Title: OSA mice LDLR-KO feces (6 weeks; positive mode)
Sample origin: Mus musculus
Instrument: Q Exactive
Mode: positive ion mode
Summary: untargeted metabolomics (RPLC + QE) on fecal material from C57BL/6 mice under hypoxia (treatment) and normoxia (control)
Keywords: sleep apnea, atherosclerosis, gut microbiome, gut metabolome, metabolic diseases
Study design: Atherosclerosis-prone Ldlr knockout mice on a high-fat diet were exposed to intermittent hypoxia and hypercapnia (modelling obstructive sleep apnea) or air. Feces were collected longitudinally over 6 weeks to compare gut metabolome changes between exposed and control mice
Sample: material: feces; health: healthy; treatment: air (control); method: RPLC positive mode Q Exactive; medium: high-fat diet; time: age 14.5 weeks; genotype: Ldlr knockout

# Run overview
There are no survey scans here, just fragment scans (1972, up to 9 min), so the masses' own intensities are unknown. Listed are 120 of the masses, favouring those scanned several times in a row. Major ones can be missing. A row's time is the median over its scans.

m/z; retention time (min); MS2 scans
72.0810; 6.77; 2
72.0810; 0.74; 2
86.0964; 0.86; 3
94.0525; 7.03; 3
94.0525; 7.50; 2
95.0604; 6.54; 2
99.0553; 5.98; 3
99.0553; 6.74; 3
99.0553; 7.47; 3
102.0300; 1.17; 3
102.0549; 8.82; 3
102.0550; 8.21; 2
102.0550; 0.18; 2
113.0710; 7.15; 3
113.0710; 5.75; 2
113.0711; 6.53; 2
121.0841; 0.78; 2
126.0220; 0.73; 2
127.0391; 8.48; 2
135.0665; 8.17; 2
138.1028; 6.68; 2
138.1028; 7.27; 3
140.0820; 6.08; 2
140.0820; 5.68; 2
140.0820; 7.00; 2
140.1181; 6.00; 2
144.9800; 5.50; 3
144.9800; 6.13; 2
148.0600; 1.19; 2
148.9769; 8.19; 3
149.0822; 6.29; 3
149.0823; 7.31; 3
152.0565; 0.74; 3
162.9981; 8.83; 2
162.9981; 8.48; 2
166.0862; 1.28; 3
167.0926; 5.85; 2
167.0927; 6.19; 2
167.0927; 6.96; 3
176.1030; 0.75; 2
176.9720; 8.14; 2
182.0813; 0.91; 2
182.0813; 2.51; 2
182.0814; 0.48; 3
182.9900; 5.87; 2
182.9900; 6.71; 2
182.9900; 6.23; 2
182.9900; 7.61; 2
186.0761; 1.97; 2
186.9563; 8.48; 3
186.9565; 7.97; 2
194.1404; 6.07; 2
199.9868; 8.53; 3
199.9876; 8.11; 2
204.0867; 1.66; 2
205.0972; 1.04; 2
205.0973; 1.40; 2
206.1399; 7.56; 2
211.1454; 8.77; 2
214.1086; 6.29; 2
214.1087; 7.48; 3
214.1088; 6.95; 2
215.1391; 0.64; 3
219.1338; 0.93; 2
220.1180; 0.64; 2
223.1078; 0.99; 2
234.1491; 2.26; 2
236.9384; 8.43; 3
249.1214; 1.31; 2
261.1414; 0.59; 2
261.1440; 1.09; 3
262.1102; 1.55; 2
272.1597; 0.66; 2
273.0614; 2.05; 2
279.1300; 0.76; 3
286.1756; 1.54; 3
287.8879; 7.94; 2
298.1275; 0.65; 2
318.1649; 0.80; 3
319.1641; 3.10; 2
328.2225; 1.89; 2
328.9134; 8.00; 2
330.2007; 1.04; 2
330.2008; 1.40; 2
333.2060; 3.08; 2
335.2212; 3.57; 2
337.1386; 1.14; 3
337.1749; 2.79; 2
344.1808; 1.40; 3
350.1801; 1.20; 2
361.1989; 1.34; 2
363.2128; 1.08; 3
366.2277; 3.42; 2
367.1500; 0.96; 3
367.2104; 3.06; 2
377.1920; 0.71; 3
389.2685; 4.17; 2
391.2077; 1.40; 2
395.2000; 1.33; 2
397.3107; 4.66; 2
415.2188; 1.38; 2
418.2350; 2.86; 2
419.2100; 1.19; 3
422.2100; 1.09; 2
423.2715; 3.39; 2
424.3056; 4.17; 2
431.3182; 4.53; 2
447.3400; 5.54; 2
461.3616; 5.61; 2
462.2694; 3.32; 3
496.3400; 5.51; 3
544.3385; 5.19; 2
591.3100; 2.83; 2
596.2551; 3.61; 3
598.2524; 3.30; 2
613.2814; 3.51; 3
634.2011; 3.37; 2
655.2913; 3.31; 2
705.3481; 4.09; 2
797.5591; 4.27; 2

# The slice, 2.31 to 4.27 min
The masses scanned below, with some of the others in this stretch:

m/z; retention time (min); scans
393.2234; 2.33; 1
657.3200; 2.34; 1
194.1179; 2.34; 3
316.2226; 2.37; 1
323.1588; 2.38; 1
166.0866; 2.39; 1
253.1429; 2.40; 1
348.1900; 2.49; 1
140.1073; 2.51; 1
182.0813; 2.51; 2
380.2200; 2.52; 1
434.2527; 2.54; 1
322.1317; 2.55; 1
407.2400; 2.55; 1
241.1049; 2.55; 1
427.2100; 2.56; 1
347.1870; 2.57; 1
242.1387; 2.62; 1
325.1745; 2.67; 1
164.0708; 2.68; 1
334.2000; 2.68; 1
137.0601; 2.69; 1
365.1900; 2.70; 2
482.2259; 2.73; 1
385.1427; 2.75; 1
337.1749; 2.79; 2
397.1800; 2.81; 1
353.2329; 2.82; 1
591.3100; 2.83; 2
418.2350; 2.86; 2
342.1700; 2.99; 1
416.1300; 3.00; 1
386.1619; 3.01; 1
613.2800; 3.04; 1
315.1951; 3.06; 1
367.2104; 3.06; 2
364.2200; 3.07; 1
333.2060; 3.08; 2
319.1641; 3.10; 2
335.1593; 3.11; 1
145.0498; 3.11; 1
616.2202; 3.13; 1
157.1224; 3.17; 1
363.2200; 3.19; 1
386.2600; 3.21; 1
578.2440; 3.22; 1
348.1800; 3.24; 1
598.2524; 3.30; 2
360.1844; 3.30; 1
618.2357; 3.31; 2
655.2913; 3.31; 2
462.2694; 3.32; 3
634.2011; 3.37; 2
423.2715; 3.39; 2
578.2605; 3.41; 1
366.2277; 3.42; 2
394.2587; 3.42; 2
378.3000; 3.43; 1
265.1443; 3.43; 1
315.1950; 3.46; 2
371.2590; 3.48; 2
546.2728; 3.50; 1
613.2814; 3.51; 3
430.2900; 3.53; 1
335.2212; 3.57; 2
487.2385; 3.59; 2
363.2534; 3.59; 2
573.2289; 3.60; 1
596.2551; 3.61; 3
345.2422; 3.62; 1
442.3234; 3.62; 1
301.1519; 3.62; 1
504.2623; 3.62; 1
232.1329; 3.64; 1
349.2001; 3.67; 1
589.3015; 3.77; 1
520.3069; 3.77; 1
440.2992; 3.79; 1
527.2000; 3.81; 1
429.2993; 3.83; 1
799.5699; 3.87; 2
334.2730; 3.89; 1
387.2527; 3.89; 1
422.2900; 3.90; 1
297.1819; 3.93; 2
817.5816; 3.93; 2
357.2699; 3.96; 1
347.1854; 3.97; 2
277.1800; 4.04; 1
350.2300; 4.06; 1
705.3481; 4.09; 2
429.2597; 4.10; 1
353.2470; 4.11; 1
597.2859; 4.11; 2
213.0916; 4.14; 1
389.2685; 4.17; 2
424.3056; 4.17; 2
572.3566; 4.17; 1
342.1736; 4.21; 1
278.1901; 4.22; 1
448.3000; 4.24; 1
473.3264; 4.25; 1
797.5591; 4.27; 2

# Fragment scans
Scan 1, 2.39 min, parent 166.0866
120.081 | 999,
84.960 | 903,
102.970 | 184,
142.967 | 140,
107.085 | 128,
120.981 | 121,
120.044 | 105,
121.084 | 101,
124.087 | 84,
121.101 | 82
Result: Neutral losses: CH2O2 to 120.081, C2H6O to 120.044. Peaks explained: 120.081 C8H10N+, 120.044 C7H6NO+, 107.085 C8H11+. The ion is C9H12NO2+. Possibly formed in the source. Much of the strong signal is not assigned to this ion.

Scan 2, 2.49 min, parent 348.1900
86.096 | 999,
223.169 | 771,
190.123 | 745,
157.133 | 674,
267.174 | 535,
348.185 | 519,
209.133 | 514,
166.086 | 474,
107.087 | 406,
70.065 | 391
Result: Small ions: 86.096 C5H12N+, 70.065 C4H8N+. Commonly read as 86.096 (leucine or isoleucine immonium), 70.065 (proline immonium), though other structures fit. No formula scored well. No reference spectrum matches.

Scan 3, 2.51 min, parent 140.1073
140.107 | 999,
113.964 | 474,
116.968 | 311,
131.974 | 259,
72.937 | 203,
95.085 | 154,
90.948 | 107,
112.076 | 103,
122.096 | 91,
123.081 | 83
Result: Neutral losses: NH3 to 123.081, H2O to 122.096, C2H4 to 112.076, CH3NO to 95.085. Peaks explained: 123.081 C8H11O+, 122.096 C8H12N+, 112.076 C6H10NO+, 95.085 C7H11+. Best ion formula, uncertain: C8H14NO+.

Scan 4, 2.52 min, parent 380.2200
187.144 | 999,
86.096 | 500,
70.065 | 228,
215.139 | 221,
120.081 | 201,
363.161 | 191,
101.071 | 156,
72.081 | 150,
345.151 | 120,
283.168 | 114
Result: Fragment formulas: 215.139 C10H19N2O3+, 187.144 C9H19N2O2+, 86.096 C5H12N+, 70.065 C4H8N+. [M+H]+ of C19H29N3O5; a weak lead is Thr-Ile-Phe, CCC(C)C(NC(=O)C(N)C(C)O)C(=O)NC(Cc1ccccc1)C(=O)O or something close to it. Likely class: Polypeptides.
Structure candidates for C19H29N3O5 [M+H]+, most likely first:
Thr-Ile-Phe, CCC(C)C(NC(=O)C(N)C(C)O)C(=O)NC(Cc1ccccc1)C(=O)O 0.44
Thr-Leu-Phe, CC(C)CC(NC(=O)C(N)C(C)O)C(=O)NC(Cc1ccccc1)C(=O)O 0.07
something else 0.49

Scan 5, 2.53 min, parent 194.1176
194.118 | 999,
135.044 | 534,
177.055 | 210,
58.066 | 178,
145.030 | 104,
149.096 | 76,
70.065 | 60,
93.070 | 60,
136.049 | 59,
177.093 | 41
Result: Neutral losses: CH3NO to 149.096, C3H9N to 135.044. Fragments: 149.096 C10H13O+, 135.044 C8H7O2+, 93.070 C7H9+, 70.065 C4H8N+, 58.066 C3H8N+. Best ion formula, uncertain: C11H16NO2+.
Structure candidates for C11H16NO2 [M]+, most likely first:
(4-carboxyphenyl)methyl-trimethylazanium, C[N+](C)(C)Cc1ccc(C(=O)O)cc1 0.16
something else 0.84

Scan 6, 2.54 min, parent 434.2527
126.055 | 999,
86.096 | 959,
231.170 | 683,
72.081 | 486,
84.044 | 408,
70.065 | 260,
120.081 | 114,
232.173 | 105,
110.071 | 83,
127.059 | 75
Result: Peaks explained: 231.170 C11H23N2O3+, 126.055 C6H8NO2+, 86.096 C5H12N+, 84.044 C4H6NO+, 72.081 C4H10N+, 70.065 C4H8N+. Ion C19H36N3O8+, likely [M+H]+ of C19H35N3O8; structure open.

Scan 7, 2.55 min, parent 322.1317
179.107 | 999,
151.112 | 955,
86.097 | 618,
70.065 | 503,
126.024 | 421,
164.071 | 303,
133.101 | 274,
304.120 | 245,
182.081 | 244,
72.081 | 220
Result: Fragments: 179.107 C11H15O2+, 151.112 C10H15O+. Best ion formula, uncertain: C13H24NO6S+.

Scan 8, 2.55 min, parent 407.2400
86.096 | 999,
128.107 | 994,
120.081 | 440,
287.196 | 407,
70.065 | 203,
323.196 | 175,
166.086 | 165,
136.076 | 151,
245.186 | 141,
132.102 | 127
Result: Neutral losses: C6H10O5 to 245.186. Small ions: 120.081 C8H10N+, 86.096 C5H12N+, 70.065 C4H8N+. Commonly read as 120.081 (phenylalanine immonium), 86.096 (leucine or isoleucine immonium), 70.065 (proline immonium), though other structures fit. No formula scored well. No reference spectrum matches.

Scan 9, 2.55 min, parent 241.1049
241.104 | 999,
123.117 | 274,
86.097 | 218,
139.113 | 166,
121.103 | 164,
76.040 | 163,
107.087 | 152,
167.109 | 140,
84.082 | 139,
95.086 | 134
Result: Small ions: 95.086 C7H11+, 86.097 C5H12N+, 84.082 C5H10N+, 76.040 C2H6NO2+. Commonly read as 86.097 (leucine or isoleucine immonium), 84.082 (lysine or pipecolate immonium), though other structures fit. No formula scored well. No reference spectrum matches.

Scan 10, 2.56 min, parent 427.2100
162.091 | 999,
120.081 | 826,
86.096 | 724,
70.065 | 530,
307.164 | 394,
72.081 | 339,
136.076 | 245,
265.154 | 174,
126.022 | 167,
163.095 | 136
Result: Peaks explained: 162.091 C10H12NO+, 120.081 C8H10N+. Best ion formula, uncertain: C20H31N2O8+.

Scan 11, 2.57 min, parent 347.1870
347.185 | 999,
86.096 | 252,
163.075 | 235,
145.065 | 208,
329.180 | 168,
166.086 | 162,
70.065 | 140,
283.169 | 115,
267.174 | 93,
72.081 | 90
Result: Small ions: 86.096 C5H12N+, 72.081 C4H10N+, 70.065 C4H8N+. Commonly read as 86.096 (leucine or isoleucine immonium), 70.065 (proline immonium), though other structures fit. Formula candidates: C19H28N2O2P+ 0.51; C20H28ClN2O+ 0.18. The first would be C19H27N2O2P as [M+H]+. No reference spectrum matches.

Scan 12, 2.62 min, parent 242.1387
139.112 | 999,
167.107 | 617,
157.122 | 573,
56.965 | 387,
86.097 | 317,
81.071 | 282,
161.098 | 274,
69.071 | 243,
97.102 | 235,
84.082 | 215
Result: Neutral losses: C2H5NO2 to 167.107. Fragments: 167.107 C10H15O2+, 139.112 C9H15O+. [M+H-H2O]+ of C12H21NO5; a weak lead is 10-(carboxymethylamino)-10-oxodecanoic acid, O=C(O)CCCCCCCCC(=O)NCC(=O)O or something close to it. Likely class: Carboxylic acids and derivatives.
Structure candidates for C12H21NO5 [M+H-H2O]+, most likely first:
10-(carboxymethylamino)-10-oxodecanoic acid, O=C(O)CCCCCCCCC(=O)NCC(=O)O 0.39
something else 0.61

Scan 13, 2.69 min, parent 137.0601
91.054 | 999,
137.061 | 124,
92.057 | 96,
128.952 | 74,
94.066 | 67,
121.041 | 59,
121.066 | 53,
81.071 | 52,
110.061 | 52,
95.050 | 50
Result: Neutral losses: CH2O2 to 91.054. Ion C8H9O2+, likely [M+H]+ of C8H8O2; structure open. This scan alone may not settle the call.
Structure candidates for C8H8O2 [M+H]+, most likely first:
Phenylacetic acid, O=C(O)Cc1ccccc1 0.16
something else 0.84

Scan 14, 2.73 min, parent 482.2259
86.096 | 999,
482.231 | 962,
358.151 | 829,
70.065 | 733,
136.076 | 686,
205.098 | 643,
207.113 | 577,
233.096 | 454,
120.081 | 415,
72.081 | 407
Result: Small ions: 136.076 C8H10NO+, 120.081 C8H10N+, 86.096 C5H12N+, 72.081 C4H10N+, 70.065 C4H8N+. Commonly read as 136.076 (tyrosine immonium), 120.081 (phenylalanine immonium), 86.096 (leucine or isoleucine immonium), though other structures fit. No formula scored well. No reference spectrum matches.

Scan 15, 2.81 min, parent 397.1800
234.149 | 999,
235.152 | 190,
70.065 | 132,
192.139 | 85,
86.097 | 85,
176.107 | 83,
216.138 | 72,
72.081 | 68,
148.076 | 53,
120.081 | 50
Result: Fragment formulas: 234.149 C14H20NO2+, 192.139 C12H18NO+, 86.097 C5H12N+, 70.065 C4H8N+. Best ion formula, uncertain: C19H29N2O5S+. Likely class: Carboxylic acids and derivatives.

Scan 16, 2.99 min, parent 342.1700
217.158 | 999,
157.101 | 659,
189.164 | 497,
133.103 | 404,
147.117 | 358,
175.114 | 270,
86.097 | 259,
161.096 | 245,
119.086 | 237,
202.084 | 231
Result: Best ion formula, uncertain: C20H24NO4+. Another ion of the same compound would help confirm this.

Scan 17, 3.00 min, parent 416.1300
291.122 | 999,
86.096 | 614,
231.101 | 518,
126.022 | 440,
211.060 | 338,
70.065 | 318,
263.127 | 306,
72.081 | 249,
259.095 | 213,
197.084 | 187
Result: Small ions: 86.096 C5H12N+, 72.081 C4H10N+, 70.065 C4H8N+. Commonly read as 86.096 (leucine or isoleucine immonium), 70.065 (proline immonium), though other structures fit. No formula scored well. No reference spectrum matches.

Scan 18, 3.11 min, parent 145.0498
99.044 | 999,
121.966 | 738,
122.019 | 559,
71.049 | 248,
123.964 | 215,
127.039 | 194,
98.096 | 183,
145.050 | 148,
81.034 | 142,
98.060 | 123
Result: Neutral losses: H2O to 127.039, CH2O2 to 99.044, CH2O2 + H2O to 81.034, C2H2O3 to 71.049. Fragments: 99.044 C5H7O2+, 71.049 C4H7O+. The ion is C6H9O4+. Much of the strong signal is not assigned to this ion.

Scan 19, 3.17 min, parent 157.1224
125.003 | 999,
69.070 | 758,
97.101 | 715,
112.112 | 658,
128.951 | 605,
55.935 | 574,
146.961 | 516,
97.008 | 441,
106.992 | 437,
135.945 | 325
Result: Neutral losses: C2H4O2 to 97.101. Small ions: 112.112 C7H14N+, 97.101 C7H13+, 69.070 C5H9+. No formula scored well. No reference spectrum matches.

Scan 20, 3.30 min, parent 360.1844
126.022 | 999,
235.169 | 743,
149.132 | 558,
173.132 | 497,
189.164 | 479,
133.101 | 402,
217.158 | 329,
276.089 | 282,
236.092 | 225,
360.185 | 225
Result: Assigned product ions: 235.169 C15H23O2+, 173.132 C13H17+, 149.132 C11H17+, 126.022 C2H8NO3S+. Ion C17H30NO5S+, likely [M+H]+ of C17H29NO5S; structure open.

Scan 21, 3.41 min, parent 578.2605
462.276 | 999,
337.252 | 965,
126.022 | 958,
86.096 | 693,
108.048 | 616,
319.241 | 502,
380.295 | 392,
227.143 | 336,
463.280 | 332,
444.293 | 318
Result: Small ions: 86.096 C5H12N+. Commonly read as 86.096 (leucine or isoleucine immonium), though other structures fit. Formula candidates: C30H44NO6S2+ 0.09. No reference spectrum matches.

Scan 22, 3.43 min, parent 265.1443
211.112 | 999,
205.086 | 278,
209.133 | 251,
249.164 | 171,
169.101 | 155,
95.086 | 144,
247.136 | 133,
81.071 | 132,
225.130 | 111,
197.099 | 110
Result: Assigned ions: 211.112 C15H15O+, 205.086 C12H13O3+. Best ion formula, uncertain: C15H21O4+.
Structure candidates for C15H20O4 [M+H]+, most likely first:
Illudin S, CC1=C2C(=CC(C)(CO)C2O)C(=O)C(C)(O)C12CC2 0.11
Amaralin, C=C1C(=O)OC2CC(C)C3C4OC4C(O)C3(C)CC12 0.06
something else 0.83

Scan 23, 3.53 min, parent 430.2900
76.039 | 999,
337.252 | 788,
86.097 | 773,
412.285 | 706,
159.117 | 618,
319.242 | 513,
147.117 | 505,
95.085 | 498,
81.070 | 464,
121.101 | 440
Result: Small ions: 159.117 C12H15+, 147.117 C11H15+, 95.085 C7H11+, 86.097 C5H12N+, 76.039 C2H6NO2+. Commonly read as 86.097 (leucine or isoleucine immonium), though other structures fit. No formula scored well. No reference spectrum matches.

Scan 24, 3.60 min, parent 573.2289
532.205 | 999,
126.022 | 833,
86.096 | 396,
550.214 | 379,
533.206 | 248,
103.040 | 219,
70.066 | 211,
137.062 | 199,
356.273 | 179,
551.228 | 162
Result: Small ions: 103.040 C4H7O3+, 86.096 C5H12N+, 70.066 C4H8N+. Commonly read as 86.096 (leucine or isoleucine immonium), 70.066 (proline immonium), though other structures fit. No formula scored well. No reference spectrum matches.

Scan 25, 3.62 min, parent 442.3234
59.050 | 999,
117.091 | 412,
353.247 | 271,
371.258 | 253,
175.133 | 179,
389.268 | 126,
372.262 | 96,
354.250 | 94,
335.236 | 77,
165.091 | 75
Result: Small ions: 59.050 C3H7O+. No formula scored well. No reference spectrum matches.

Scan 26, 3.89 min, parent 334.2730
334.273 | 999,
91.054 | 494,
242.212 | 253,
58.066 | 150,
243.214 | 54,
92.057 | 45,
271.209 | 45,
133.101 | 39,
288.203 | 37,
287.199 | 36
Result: Fragment formulas: 242.212 C14H28NO2+, 133.101 C10H13+, 91.054 C7H7+, 58.066 C3H8N+. Ion C21H36NO2+, likely [M]+ of C21H36NO2; structure open. Likely class: Benzene and substituted derivatives.
Structure candidates for C21H36NO2 [M]+, most likely first:
C[N+](C)(CCCCCCCCCCCC(=O)O)Cc1ccccc1 (in silico) 0.22
something else 0.78

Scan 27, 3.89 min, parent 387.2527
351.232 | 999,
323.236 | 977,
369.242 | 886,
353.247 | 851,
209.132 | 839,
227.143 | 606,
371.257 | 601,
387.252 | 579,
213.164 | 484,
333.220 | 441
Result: Peaks explained: 351.232 C24H31O2+, 323.236 C23H31O+. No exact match. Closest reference: 3-alpha-7-beta-12-keto, CC(CCC(=O)O)C1CCC2C3C(O)CC4CC(O)CCC4(C)C3CC(=O)C12C ([M+H-2H2O]+ 371.2581), shifted by +15.9949 (+O). Ion formula C24H35O4+. The scaffold is a hypothesis.

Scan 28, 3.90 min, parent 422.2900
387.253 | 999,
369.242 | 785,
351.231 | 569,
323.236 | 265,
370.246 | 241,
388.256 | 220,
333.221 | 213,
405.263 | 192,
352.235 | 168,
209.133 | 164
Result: Neutral losses: NH3 to 405.263, H2O + NH3 to 387.253. Peaks explained: 387.253 C24H35O4+, 369.242 C24H33O3+, 351.231 C24H31O2+. [M+NH4]+ of C24H36O5; a weak lead is 3a-7,12-diketo-cholanic-acid, CC(CCC(=O)O)C1CCC2C3C(=O)CC4CC(O)CCC4(C)C3CC(=O)C12C or something close to it. Likely class: Steroids and steroid derivatives.
Structure candidates for C24H36O5 [M+NH4]+, most likely first:
3a-7,12-diketo-cholanic-acid, CC(CCC(=O)O)C1CCC2C3C(=O)CC4CC(O)CCC4(C)C3CC(=O)C12C 0.34
3alpha-Hydroxy-1,7-dioxo-5beta-cholan-24-oic Acid, CC(CCC(=O)O)C1CCC2C3C(=O)CC4CC(O)CC(=O)C4(C)C3CCC12C 0.05
CC(CCC(=O)O)C1CCC2C3CC(=O)C4CC(=O)CCC4(C)C3CC(O)C12C 0.03
something else 0.58

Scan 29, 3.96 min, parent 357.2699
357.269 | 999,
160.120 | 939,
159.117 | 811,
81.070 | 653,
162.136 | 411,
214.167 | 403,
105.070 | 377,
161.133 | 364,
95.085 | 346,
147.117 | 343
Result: Small ions: 147.117 C11H15+, 105.070 C8H9+, 95.085 C7H11+, 81.070 C6H9+. No formula scored well. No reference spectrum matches.

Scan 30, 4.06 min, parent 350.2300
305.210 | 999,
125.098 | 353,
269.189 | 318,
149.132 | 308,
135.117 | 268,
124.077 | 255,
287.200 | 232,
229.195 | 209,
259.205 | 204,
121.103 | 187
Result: Fragments: 305.210 C19H29O3+, 269.189 C19H25O+, 149.132 C11H17+. Ion C20H32NO4+, likely [M+NH4]+ of C20H28O4; structure open.

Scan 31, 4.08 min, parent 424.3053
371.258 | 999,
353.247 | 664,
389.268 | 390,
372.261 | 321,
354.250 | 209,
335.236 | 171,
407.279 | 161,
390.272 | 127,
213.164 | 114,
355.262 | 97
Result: Neutral losses: NH3 to 407.279, H2O + NH3 to 389.268. Fragment formulas: 389.268 C24H37O4+, 371.258 C24H35O3+, 353.247 C24H33O2+. Likely 3-alpha-7-beta-12-keto, CC(CCC(=O)O)C1CCC2C3C(O)CC4CC(O)CCC4(C)C3CC(=O)C12C or a close isomer (C24H38O5, [M+NH4]+). Likely class: Steroids and steroid derivatives.
Structure candidates for C24H38O5 [M+NH4]+, most likely first:
3-alpha-7-beta-12-keto, CC(CCC(=O)O)C1CCC2C3C(O)CC4CC(O)CCC4(C)C3CC(=O)C12C 0.46
CC(CCC(=O)O)C1CCC2C3C(=O)C(O)C4CC(O)CCC4(C)C3CCC12C 0.05
3alpha,12beta-Dihydroxy-11-oxo-5beta-cholan-24-oic Acid, CC(CCC(=O)O)C1CCC2C3CCC4CC(O)CCC4(C)C3C(=O)C(O)C12C 0.04
CC(CCC(=O)O)C1CCC2C3OC(=O)CC4CC(O)CCC4(C)C3CCC12C 0.03
CC(CCC(=O)O)C1CC(=O)C2C3CCC4CC(O)CCC4(C)C3CC(O)C12C 0.03
something else 0.39

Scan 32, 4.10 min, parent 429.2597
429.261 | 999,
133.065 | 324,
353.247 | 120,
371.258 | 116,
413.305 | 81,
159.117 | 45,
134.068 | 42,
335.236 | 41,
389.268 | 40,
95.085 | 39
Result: Appears at about the same time as scan 31, and together they fit one molecule, C24H38O5, as [M+NH4]+ there and [M+Na]+ here. That would make the ion C24H38NaO5+.
Structure candidates for C24H38O5 [M+Na]+, most likely first:
3alpha,6beta,7beta-Trihydroxy-5beta-chol-22-en-24-oic Acid, CC(C=CC(=O)O)C1CCC2C3C(O)C(O)C4CC(O)CCC4(C)C3CCC12C 0.09
7-Ketodeoxycholic acid, CC(CCC(=O)O)C1CCC2C3C(=O)CC4CC(O)CCC4(C)C3CC(O)C12C 0.09
something else 0.82

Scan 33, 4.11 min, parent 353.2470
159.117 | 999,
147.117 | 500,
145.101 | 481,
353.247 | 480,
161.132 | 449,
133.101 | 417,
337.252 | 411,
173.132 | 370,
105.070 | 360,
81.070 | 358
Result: The ion is C24H33O2+. This scan alone may not settle the call.

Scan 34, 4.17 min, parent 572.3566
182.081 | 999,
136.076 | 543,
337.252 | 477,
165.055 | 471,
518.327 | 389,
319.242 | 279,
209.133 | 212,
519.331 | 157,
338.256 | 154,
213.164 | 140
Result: Assigned product ions: 337.252 C24H33O+, 182.081 C9H12NO3+, 136.076 C8H10NO+. Ion C33H50NO7+, likely [M+H]+ of C33H49NO7; structure open. Likely class: Steroids and steroid derivatives.

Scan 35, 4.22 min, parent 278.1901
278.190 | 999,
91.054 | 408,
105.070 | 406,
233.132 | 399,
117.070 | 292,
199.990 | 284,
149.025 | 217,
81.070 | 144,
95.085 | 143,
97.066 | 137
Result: Fragments: 233.132 C18H17+, 117.070 C9H9+, 105.070 C8H9+, 91.054 C7H7+. The ion is C20H24N+. Likely class: Dibenzocycloheptenes.

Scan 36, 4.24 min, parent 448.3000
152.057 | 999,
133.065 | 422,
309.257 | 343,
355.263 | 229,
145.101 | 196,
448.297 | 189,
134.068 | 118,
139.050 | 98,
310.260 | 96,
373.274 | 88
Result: Small ions: 145.101 C11H13+, 139.050 C6H7N2O2+. No formula scored well. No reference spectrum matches.

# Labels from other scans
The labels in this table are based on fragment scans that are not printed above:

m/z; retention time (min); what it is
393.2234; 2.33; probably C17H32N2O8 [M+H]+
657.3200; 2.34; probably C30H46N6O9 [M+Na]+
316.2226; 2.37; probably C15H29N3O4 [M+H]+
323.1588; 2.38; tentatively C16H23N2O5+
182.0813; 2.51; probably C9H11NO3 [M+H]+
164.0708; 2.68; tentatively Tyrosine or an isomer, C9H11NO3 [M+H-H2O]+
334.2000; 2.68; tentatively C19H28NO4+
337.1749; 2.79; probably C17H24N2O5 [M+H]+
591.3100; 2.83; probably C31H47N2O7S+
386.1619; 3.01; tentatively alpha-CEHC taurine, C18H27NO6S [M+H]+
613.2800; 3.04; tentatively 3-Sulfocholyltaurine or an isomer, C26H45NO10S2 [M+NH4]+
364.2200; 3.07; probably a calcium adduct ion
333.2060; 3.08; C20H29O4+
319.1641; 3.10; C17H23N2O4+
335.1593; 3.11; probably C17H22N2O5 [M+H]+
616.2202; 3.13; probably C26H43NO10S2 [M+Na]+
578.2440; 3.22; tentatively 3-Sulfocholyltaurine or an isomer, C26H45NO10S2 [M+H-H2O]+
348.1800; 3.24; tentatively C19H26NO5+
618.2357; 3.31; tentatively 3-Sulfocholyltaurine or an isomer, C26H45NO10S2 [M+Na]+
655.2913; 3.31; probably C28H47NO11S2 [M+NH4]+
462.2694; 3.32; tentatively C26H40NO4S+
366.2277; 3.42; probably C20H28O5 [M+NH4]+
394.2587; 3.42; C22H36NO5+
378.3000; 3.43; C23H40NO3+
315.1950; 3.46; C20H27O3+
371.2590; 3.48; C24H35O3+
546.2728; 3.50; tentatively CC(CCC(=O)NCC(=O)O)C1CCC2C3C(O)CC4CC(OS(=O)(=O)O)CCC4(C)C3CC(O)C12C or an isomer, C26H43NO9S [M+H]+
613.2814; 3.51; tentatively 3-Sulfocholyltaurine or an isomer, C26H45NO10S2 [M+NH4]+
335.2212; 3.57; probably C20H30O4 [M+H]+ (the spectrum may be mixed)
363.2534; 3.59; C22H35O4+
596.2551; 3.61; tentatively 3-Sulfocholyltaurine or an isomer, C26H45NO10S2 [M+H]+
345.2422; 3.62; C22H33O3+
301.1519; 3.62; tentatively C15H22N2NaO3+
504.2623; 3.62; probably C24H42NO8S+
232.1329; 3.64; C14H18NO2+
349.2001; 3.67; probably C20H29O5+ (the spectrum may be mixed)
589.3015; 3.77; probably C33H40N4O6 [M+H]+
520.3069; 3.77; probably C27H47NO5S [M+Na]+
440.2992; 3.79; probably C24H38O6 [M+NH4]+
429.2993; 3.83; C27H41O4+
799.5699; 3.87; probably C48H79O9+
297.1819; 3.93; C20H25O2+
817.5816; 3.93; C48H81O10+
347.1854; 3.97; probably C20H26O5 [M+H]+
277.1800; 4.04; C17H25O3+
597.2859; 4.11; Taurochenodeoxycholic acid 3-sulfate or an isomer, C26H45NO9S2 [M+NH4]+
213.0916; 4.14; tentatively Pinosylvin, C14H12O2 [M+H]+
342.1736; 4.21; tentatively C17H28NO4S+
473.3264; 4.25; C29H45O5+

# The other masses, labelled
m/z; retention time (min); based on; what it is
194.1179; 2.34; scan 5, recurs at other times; tentatively C11H16NO2+ (perhaps background, or a peak's tail)
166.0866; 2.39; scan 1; probably C9H12NO2+ (the spectrum may be mixed)
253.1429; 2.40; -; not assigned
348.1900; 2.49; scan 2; not assigned
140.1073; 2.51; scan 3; tentatively C8H14NO+
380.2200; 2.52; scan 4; tentatively Thr-Ile-Phe or an isomer, C19H29N3O5 [M+H]+
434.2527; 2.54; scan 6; probably C19H35N3O8 [M+H]+
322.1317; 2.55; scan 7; tentatively C13H24NO6S+
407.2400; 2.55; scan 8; not assigned
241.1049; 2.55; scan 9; not assigned
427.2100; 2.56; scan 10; tentatively C20H31N2O8+
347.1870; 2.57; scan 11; not assigned
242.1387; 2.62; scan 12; tentatively 10-(carboxymethylamino)-10-oxodecanoic acid or an isomer, C12H21NO5 [M+H-H2O]+
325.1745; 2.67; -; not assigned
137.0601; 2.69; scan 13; probably C8H8O2 [M+H]+
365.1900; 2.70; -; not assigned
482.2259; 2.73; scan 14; not assigned
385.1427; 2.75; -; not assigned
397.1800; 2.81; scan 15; tentatively C19H29N2O5S+
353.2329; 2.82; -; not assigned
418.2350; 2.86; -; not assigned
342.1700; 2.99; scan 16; tentatively C20H24NO4+
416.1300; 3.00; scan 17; not assigned
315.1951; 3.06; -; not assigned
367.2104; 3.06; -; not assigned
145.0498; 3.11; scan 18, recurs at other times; probably C6H9O4+ (the spectrum may be mixed) (perhaps background, or a peak's tail)
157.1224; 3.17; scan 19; not assigned
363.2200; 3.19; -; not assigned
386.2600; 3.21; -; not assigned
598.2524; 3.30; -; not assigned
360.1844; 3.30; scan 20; probably C17H29NO5S [M+H]+
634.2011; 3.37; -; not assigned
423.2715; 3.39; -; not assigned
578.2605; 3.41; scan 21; not assigned
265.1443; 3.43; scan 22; tentatively C15H21O4+
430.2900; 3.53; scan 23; not assigned
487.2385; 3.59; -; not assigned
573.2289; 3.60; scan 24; not assigned
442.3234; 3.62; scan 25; not assigned
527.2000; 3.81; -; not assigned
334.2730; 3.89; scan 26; probably C21H36NO2 [M]+
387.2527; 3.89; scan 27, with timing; probably [M+H-H2O]+ of the molecule that gives 422.2900 (tentatively 3a-7,12-diketo-cholanic-acid or an isomer)
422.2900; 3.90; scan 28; tentatively 3a-7,12-diketo-cholanic-acid or an isomer, C24H36O5 [M+NH4]+
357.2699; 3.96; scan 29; not assigned
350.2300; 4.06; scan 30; probably C20H28O4 [M+NH4]+
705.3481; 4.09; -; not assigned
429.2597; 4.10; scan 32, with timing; probably [M+Na]+ of the molecule that gives 424.3056 (likely 3-alpha-7-beta-12-keto or an isomer)
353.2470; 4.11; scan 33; probably C24H33O2+
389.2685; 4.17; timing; probably [M+H-H2O]+ of the molecule that gives 424.3056 (likely 3-alpha-7-beta-12-keto or an isomer)
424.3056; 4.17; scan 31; likely 3-alpha-7-beta-12-keto or an isomer, C24H38O5 [M+NH4]+
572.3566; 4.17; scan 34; probably C33H49NO7 [M+H]+
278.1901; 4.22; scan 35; C20H24N+
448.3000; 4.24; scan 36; not assigned
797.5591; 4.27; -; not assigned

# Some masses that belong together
- At 3.90 min, 2 masses probably come from one molecule, tentatively 3a-7,12-diketo-cholanic-acid or an isomer (C24H36O5): 422.2900 [M+NH4]+ and 387.2527 [M+H-H2O]+.
- At 4.17 min, 3 masses probably come from one molecule, likely 3-alpha-7-beta-12-keto or an isomer (C24H38O5): 424.3056 [M+NH4]+, 429.2597 [M+Na]+ and 389.2685 [M+H-H2O]+.